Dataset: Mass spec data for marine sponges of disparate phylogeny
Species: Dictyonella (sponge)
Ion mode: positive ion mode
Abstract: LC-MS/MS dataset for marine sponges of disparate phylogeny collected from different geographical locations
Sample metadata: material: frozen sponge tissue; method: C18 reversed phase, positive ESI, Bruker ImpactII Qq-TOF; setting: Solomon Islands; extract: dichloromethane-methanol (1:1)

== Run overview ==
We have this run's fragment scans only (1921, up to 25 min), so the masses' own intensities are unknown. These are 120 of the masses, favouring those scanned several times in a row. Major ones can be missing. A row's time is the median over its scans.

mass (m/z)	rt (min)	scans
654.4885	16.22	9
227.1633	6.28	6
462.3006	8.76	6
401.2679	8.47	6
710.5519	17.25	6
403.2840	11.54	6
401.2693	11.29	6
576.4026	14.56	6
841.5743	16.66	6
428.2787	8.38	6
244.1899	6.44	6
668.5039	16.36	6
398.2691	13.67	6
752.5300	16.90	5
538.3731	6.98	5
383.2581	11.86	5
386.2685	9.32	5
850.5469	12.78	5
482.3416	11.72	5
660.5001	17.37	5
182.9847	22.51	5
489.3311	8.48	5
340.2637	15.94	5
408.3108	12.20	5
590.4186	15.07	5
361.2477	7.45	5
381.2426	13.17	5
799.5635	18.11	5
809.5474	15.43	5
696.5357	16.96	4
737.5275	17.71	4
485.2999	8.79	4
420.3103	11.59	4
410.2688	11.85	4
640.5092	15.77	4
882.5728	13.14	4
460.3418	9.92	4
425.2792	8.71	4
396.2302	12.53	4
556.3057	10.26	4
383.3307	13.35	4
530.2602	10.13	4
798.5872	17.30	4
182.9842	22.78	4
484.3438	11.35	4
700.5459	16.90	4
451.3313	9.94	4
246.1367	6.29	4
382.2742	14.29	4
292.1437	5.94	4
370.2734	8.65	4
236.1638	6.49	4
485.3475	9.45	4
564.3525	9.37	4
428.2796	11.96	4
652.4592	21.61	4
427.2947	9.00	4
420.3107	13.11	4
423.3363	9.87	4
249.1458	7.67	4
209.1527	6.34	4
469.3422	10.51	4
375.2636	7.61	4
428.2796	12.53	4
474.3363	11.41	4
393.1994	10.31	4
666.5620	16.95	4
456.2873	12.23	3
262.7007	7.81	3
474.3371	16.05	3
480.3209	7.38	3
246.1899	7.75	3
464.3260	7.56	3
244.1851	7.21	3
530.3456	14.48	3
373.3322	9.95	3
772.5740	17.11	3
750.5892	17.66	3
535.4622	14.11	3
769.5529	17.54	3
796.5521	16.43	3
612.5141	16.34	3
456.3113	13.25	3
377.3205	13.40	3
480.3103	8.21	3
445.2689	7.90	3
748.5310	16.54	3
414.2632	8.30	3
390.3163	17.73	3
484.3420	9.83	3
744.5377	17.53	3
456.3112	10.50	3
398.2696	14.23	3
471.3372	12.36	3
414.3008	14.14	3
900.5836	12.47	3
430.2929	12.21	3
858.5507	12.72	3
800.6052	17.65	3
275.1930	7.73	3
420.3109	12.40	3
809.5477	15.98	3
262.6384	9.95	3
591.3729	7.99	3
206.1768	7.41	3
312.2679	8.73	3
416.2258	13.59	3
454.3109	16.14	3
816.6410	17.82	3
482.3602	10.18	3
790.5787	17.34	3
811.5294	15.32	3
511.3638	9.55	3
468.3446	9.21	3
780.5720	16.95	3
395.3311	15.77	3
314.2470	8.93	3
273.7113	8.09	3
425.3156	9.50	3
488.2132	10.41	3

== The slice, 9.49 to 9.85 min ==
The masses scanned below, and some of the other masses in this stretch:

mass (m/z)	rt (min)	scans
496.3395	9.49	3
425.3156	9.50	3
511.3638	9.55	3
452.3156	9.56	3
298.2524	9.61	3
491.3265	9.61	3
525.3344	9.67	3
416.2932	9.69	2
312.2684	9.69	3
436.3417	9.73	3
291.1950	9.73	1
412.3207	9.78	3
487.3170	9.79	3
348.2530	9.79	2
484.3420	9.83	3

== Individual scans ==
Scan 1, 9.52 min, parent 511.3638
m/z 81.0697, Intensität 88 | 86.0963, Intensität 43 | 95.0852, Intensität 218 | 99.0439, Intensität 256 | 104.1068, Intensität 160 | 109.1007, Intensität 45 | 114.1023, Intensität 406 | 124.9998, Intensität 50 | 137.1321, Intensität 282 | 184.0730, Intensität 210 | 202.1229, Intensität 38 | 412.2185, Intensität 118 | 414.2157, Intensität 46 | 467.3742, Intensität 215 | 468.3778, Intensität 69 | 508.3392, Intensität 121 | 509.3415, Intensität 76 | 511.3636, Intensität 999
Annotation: Neutral losses: CO2 to 467.3742. Small ions: 109.1007 C8H13+, 104.1068 C5H14NO+, 95.0852 C7H11+, 86.0963 C5H12N+, 81.0697 C6H9+. Often a marker: 104.1068 (choline); isomers are possible. Formula: undetermined. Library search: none.

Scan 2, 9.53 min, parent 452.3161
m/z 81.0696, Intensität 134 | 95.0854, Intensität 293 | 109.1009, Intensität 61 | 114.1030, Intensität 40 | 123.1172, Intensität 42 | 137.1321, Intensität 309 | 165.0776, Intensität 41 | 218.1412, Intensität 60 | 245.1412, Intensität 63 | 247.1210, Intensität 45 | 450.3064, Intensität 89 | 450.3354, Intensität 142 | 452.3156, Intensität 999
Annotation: Small ions: 109.1009 C8H13+, 95.0854 C7H11+, 81.0696 C6H9+. Formula: undetermined. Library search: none.

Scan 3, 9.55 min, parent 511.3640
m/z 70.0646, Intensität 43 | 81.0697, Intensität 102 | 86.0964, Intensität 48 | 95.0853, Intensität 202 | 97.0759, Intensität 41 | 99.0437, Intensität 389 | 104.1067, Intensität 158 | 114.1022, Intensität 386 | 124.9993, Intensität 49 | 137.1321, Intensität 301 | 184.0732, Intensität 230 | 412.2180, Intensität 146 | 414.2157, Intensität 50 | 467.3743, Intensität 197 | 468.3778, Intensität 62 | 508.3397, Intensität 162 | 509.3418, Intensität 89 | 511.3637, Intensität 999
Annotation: Neutral losses: CO2 to 467.3743. Small ions: 104.1067 C5H14NO+, 97.0759 C5H9N2+, 95.0853 C7H11+, 86.0964 C5H12N+, 81.0697 C6H9+, 70.0646 C4H8N+. Often a marker: 104.1067 (choline); isomers are possible. Formula: undetermined. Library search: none.

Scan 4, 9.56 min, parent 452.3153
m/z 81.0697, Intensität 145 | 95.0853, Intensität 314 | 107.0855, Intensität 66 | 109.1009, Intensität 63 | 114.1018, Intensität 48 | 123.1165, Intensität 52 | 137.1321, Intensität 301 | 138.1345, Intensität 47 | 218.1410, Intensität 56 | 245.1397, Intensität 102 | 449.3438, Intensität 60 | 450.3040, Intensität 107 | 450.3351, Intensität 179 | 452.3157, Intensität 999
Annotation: Small ions: 114.1018 C5H12N3+, 109.1009 C8H13+, 107.0855 C8H11+, 95.0853 C7H11+, 81.0697 C6H9+. Formula: undetermined. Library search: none.

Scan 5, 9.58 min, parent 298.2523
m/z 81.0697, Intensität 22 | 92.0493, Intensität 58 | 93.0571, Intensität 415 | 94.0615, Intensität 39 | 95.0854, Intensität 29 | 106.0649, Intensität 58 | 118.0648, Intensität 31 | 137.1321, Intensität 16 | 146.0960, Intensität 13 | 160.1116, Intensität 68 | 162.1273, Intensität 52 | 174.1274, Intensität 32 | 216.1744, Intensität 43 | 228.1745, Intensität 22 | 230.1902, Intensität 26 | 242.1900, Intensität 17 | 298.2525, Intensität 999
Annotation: Likely formula C21H31N ([M+H]+, ion C21H32N+).
Annotated peaks: m/z 81.0697 C6H9+ | m/z 92.0493 C6H6N+ | m/z 95.0854 C7H11+ | m/z 106.0649 C7H8N+ | m/z 118.0648 C8H8N+ | m/z 160.1116 C11H14N+ | m/z 162.1273 C11H16N+ | m/z 174.1274 C12H16N+ | m/z 216.1744 C15H22N+ | m/z 228.1745 C16H22N+ | m/z 230.1902 C16H24N+ | m/z 298.2525 C21H32N+ precursor
Possible structures for C21H31N [M+H]+ (probability): CC(=CCCc1cccnc1)CCC1=C(C)CCCC1(C)C 0.17 | CC(C)=CCCC(C)=CCCC(C)=CCCc1cccnc1 (in silico) 0.16 | something else 0.67

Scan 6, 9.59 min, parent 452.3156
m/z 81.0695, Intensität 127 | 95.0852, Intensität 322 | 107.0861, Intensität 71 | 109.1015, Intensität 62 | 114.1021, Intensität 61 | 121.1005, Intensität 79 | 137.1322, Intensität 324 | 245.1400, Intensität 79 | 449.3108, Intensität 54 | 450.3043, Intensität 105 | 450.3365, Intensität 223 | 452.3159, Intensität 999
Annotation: Best ion formula, uncertain: C22H47NO6P+. This scan alone may not settle the call.
Annotated peaks: m/z 81.0695 C6H9+ | m/z 95.0852 C7H11+ | m/z 107.0861 C8H11+ | m/z 109.1015 C8H13+ | m/z 452.3159 C22H47NO6P+ precursor

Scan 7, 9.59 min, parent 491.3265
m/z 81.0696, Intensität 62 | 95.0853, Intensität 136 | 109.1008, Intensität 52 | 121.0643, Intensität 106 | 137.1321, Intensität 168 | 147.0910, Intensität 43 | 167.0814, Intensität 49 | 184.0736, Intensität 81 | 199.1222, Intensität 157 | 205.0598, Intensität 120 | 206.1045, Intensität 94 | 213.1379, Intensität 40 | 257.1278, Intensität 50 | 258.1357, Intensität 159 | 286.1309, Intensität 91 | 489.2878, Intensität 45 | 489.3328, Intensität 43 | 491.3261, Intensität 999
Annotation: Small ions: 109.1008 C8H13+, 95.0853 C7H11+, 81.0696 C6H9+. Ranked ion formulas (unconfirmed): C31H43N2O3+, score 0.14. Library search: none.

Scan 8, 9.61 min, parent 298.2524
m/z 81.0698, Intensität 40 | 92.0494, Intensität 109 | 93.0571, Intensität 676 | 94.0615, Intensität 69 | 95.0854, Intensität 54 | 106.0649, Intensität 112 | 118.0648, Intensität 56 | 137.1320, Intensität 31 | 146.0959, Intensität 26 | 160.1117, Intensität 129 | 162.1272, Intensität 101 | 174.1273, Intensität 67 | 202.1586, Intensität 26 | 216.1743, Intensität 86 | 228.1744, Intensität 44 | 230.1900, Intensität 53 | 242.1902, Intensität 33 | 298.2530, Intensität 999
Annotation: Likely formula C21H31N ([M+H]+, ion C21H32N+).
Annotated peaks: m/z 81.0698 C6H9+ | m/z 92.0494 C6H6N+ | m/z 95.0854 C7H11+ | m/z 106.0649 C7H8N+ | m/z 118.0648 C8H8N+ | m/z 160.1117 C11H14N+ | m/z 162.1272 C11H16N+ | m/z 174.1273 C12H16N+ | m/z 216.1743 C15H22N+ | m/z 228.1744 C16H22N+ | m/z 230.1900 C16H24N+ | m/z 242.1902 C17H24N+ | m/z 298.2530 C21H32N+ precursor
Possible structures for C21H31N [M+H]+ (probability): CC(=CCCc1cccnc1)CCC1=C(C)CCCC1(C)C 0.17 | CC(C)=CCCC(C)=CCCC(C)=CCCc1cccnc1 (in silico) 0.16 | something else 0.67

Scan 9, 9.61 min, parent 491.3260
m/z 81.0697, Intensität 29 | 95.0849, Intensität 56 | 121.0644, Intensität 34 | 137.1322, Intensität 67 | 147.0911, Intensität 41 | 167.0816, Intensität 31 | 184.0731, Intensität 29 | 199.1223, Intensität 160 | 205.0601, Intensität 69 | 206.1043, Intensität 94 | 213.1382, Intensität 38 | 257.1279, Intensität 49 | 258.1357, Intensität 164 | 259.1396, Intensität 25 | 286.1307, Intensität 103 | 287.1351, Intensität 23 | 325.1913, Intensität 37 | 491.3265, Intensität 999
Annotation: Small ions: 81.0697 C6H9+. Formula: undetermined. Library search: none.

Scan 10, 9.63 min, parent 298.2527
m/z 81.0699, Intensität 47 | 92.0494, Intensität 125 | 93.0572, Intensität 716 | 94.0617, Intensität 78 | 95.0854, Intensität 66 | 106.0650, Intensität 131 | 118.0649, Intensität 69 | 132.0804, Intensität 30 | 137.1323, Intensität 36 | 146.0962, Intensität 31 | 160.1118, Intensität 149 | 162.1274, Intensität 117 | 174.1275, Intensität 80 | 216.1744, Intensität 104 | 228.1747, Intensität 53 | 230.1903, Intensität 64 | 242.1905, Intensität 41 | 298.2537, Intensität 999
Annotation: Likely formula C21H31N ([M+H]+, ion C21H32N+).
Annotated peaks: m/z 81.0699 C6H9+ | m/z 92.0494 C6H6N+ | m/z 95.0854 C7H11+ | m/z 106.0650 C7H8N+ | m/z 118.0649 C8H8N+ | m/z 132.0804 C9H10N+ | m/z 146.0962 C10H12N+ | m/z 160.1118 C11H14N+ | m/z 162.1274 C11H16N+ | m/z 174.1275 C12H16N+ | m/z 216.1744 C15H22N+ | m/z 228.1747 C16H22N+ | m/z 230.1903 C16H24N+ | m/z 242.1905 C17H24N+ | m/z 298.2537 C21H32N+ precursor
Possible structures for C21H31N [M+H]+ (probability): CC(=CCCc1cccnc1)CCC1=C(C)CCCC1(C)C 0.17 | CC(C)=CCCC(C)=CCCC(C)=CCCc1cccnc1 (in silico) 0.16 | something else 0.67

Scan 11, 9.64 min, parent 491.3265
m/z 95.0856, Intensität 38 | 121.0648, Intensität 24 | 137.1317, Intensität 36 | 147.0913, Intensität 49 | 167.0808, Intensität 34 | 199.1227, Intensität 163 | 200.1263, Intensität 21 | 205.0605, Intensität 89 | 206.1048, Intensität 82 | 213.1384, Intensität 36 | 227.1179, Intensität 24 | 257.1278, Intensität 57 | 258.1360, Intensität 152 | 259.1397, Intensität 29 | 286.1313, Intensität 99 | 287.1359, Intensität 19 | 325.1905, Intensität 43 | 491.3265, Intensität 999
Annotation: Small ions: 147.0913 C9H11N2+, 95.0856 C7H11+. Formula: undetermined. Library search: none.

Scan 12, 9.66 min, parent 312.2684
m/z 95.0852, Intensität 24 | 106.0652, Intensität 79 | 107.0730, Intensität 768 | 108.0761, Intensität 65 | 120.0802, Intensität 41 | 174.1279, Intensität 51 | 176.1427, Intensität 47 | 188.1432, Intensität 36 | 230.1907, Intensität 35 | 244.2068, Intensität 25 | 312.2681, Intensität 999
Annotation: Likely formula C22H33N ([M+H]+, ion C22H34N+).
Annotated peaks: m/z 106.0652 C7H8N+ | m/z 120.0802 C8H10N+ | m/z 174.1279 C12H16N+ | m/z 176.1427 C12H18N+ | m/z 188.1432 C13H18N+ | m/z 230.1907 C16H24N+ | m/z 312.2681 C22H34N+ precursor

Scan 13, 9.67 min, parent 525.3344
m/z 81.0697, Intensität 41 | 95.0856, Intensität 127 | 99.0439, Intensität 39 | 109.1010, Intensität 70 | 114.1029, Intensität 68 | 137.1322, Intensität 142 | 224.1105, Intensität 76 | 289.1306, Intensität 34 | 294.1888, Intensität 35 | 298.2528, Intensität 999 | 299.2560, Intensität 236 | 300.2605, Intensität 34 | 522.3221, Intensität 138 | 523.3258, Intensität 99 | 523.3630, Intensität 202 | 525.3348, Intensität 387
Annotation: Small ions: 109.1010 C8H13+, 95.0856 C7H11+. Formula: undetermined. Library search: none.

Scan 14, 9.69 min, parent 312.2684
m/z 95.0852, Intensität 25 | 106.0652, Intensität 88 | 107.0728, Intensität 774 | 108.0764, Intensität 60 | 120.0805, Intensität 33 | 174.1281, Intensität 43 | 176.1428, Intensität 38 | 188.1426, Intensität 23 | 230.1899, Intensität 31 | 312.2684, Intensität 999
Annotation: Likely formula C22H33N ([M+H]+, ion C22H34N+).
Annotated peaks: m/z 106.0652 C7H8N+ | m/z 120.0805 C8H10N+ | m/z 174.1281 C12H16N+ | m/z 176.1428 C12H18N+ | m/z 230.1899 C16H24N+ | m/z 312.2684 C22H34N+ precursor

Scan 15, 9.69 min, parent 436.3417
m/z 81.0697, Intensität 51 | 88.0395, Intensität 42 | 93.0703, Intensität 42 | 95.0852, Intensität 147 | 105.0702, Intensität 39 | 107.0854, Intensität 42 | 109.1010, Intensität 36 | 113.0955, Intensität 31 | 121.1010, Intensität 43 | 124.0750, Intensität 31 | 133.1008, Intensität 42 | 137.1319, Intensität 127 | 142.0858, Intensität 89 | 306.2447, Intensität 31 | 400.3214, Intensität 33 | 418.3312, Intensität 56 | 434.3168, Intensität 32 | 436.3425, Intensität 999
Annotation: Likely formula C26H45NO4 ([M+H]+, ion C26H46NO4+).
Annotated peaks: m/z 81.0697 C6H9+ | m/z 88.0395 C3H6NO2+ | m/z 93.0703 C7H9+ | m/z 95.0852 C7H11+ | m/z 105.0702 C8H9+ | m/z 107.0854 C8H11+ | m/z 109.1010 C8H13+ | m/z 113.0955 C7H13O+ | m/z 124.0750 C7H10NO+ | m/z 133.1008 C10H13+ | m/z 142.0858 C7H12NO2+ | m/z 306.2447 C19H32NO2+ | m/z 400.3214 C26H42NO2+ | m/z 418.3312 C26H44NO3+ | m/z 436.3425 C26H46NO4+ precursor

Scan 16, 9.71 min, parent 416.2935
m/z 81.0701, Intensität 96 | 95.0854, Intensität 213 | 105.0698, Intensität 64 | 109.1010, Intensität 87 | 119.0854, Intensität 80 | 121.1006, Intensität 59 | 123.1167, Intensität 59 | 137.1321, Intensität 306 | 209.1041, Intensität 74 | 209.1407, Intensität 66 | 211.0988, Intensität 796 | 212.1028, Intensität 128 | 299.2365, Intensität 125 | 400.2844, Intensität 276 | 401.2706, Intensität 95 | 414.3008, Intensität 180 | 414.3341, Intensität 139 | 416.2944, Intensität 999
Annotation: Small ions: 119.0854 C9H11+, 109.1010 C8H13+, 105.0698 C8H9+, 95.0854 C7H11+, 81.0701 C6H9+. Formula: undetermined. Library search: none.

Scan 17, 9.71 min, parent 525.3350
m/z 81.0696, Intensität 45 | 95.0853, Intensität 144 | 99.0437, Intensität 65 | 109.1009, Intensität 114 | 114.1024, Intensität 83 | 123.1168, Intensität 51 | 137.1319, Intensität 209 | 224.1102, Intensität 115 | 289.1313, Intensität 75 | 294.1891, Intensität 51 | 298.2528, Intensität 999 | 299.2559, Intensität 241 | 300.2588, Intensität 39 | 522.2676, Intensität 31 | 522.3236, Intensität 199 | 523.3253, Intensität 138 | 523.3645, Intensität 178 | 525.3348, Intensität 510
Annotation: Small ions: 109.1009 C8H13+, 95.0853 C7H11+. Formula: undetermined. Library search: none.

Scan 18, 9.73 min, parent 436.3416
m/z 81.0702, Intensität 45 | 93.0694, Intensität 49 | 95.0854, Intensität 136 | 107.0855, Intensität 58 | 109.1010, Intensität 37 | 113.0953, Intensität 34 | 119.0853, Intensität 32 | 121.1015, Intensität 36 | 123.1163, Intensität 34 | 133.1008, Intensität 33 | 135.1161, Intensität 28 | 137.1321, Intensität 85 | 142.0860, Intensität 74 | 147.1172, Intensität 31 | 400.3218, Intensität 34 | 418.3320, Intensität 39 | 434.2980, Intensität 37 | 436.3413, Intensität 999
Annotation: Likely formula C26H45NO4 ([M+H]+, ion C26H46NO4+).
Annotated peaks: m/z 81.0702 C6H9+ | m/z 93.0694 C7H9+ | m/z 95.0854 C7H11+ | m/z 107.0855 C8H11+ | m/z 109.1010 C8H13+ | m/z 113.0953 C7H13O+ | m/z 119.0853 C9H11+ | m/z 133.1008 C10H13+ | m/z 135.1161 C10H15+ | m/z 142.0860 C7H12NO2+ | m/z 147.1172 C11H15+ | m/z 400.3218 C26H42NO2+ | m/z 418.3320 C26H44NO3+ | m/z 436.3413 C26H46NO4+ precursor

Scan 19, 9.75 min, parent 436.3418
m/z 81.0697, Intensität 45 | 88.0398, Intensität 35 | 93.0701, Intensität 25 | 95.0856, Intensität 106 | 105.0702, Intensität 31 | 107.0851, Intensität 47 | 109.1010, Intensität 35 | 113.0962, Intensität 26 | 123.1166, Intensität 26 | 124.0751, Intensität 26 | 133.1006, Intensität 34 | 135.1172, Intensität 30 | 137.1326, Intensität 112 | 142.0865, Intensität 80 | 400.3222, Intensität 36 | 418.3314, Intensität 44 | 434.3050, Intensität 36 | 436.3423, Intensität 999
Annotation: Likely formula C26H45NO4 ([M+H]+, ion C26H46NO4+).
Annotated peaks: m/z 81.0697 C6H9+ | m/z 88.0398 C3H6NO2+ | m/z 93.0701 C7H9+ | m/z 95.0856 C7H11+ | m/z 105.0702 C8H9+ | m/z 107.0851 C8H11+ | m/z 109.1010 C8H13+ | m/z 113.0962 C7H13O+ | m/z 124.0751 C7H10NO+ | m/z 133.1006 C10H13+ | m/z 135.1172 C10H15+ | m/z 142.0865 C7H12NO2+ | m/z 400.3222 C26H42NO2+ | m/z 418.3314 C26H44NO3+ | m/z 436.3423 C26H46NO4+ precursor

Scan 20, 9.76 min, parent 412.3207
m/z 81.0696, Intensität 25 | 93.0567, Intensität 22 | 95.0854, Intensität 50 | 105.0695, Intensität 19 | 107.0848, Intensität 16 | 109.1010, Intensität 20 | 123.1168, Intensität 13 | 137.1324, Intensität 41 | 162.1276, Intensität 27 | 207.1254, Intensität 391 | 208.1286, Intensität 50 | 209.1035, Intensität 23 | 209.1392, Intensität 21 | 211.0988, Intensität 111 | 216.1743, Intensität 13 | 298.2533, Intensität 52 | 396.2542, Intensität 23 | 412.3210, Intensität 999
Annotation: Best ion formula, uncertain: C27H42NO2+.
Annotated peaks: m/z 81.0696 C6H9+ | m/z 95.0854 C7H11+ | m/z 105.0695 C8H9+ | m/z 109.1010 C8H13+ | m/z 162.1276 C11H16N+ | m/z 298.2533 C21H32N+ | m/z 412.3210 C27H42NO2+ precursor

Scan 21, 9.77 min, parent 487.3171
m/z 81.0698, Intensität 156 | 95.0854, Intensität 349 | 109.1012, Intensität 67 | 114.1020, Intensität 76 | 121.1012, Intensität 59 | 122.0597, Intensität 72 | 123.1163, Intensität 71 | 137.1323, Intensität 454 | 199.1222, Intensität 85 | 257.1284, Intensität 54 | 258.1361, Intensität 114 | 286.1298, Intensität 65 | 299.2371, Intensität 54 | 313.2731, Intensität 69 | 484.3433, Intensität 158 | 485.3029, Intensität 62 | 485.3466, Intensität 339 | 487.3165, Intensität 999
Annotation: Small ions: 109.1012 C8H13+, 95.0854 C7H11+, 81.0698 C6H9+. Formula: undetermined. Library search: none.

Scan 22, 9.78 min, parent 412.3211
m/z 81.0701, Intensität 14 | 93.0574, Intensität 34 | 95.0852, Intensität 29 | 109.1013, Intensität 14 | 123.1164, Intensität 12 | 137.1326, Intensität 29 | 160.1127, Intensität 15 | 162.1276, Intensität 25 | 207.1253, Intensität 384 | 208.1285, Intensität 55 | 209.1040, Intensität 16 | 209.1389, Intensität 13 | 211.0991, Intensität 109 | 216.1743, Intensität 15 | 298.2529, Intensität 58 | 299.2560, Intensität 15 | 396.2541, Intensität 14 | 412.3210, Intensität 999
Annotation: Best ion formula, uncertain: C27H42NO2+.
Annotated peaks: m/z 95.0852 C7H11+ | m/z 162.1276 C11H16N+ | m/z 298.2529 C21H32N+ | m/z 412.3210 C27H42NO2+ precursor

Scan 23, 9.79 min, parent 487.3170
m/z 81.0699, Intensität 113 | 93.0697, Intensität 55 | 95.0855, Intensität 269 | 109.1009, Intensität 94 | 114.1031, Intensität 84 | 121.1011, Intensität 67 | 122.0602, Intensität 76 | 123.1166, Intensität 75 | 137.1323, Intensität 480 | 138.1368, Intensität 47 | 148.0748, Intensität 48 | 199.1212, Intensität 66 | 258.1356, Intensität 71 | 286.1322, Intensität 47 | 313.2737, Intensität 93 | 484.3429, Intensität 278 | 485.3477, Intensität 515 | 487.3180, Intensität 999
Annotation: Small ions: 109.1009 C8H13+, 95.0855 C7H11+, 93.0697 C7H9+, 81.0699 C6H9+. Formula: undetermined. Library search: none.

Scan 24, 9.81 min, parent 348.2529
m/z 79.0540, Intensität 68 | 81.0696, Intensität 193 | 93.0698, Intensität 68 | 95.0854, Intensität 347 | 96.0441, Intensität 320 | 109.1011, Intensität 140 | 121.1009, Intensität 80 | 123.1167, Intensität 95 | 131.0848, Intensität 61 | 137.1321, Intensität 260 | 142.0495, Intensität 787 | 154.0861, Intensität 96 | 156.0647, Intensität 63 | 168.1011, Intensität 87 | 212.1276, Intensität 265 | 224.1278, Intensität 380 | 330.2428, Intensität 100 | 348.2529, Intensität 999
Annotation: The ion is C21H34NO3+.
Annotated peaks: m/z 79.0540 C6H7+ | m/z 81.0696 C6H9+ | m/z 93.0698 C7H9+ | m/z 95.0854 C7H11+ | m/z 96.0441 C5H6NO+ | m/z 109.1011 C8H13+ | m/z 131.0848 C10H11+ | m/z 142.0495 C6H8NO3+ | m/z 154.0861 C8H12NO2+ | m/z 156.0647 C7H10NO3+ | m/z 168.1011 C9H14NO2+ | m/z 212.1276 C11H18NO3+ | m/z 224.1278 C12H18NO3+ | m/z 330.2428 C21H32NO2+ | m/z 348.2529 C21H34NO3+ precursor

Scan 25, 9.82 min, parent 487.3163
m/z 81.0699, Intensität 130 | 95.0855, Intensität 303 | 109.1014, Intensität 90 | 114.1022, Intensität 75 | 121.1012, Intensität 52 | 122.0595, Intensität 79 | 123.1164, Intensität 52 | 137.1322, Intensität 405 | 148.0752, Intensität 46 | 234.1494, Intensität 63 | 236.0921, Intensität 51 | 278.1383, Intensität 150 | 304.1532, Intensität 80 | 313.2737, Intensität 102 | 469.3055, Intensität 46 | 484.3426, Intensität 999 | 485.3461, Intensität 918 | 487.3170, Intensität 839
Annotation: Small ions: 109.1014 C8H13+, 95.0855 C7H11+, 81.0699 C6H9+. Formula: undetermined. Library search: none.

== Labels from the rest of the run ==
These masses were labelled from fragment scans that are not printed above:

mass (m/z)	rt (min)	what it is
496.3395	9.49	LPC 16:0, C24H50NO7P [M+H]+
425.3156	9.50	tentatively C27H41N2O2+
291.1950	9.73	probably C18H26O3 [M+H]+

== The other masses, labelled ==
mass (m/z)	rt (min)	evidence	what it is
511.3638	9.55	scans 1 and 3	no label
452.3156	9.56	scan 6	tentatively C22H47NO6P+
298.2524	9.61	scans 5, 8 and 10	probably C21H31N [M+H]+
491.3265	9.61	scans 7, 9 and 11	no label
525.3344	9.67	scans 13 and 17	no label
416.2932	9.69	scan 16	no label
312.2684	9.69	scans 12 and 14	probably C22H33N [M+H]+
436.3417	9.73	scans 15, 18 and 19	probably C26H45NO4 [M+H]+
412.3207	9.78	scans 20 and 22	tentatively C27H42NO2+
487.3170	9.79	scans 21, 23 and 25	no label
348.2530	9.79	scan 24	C21H34NO3+
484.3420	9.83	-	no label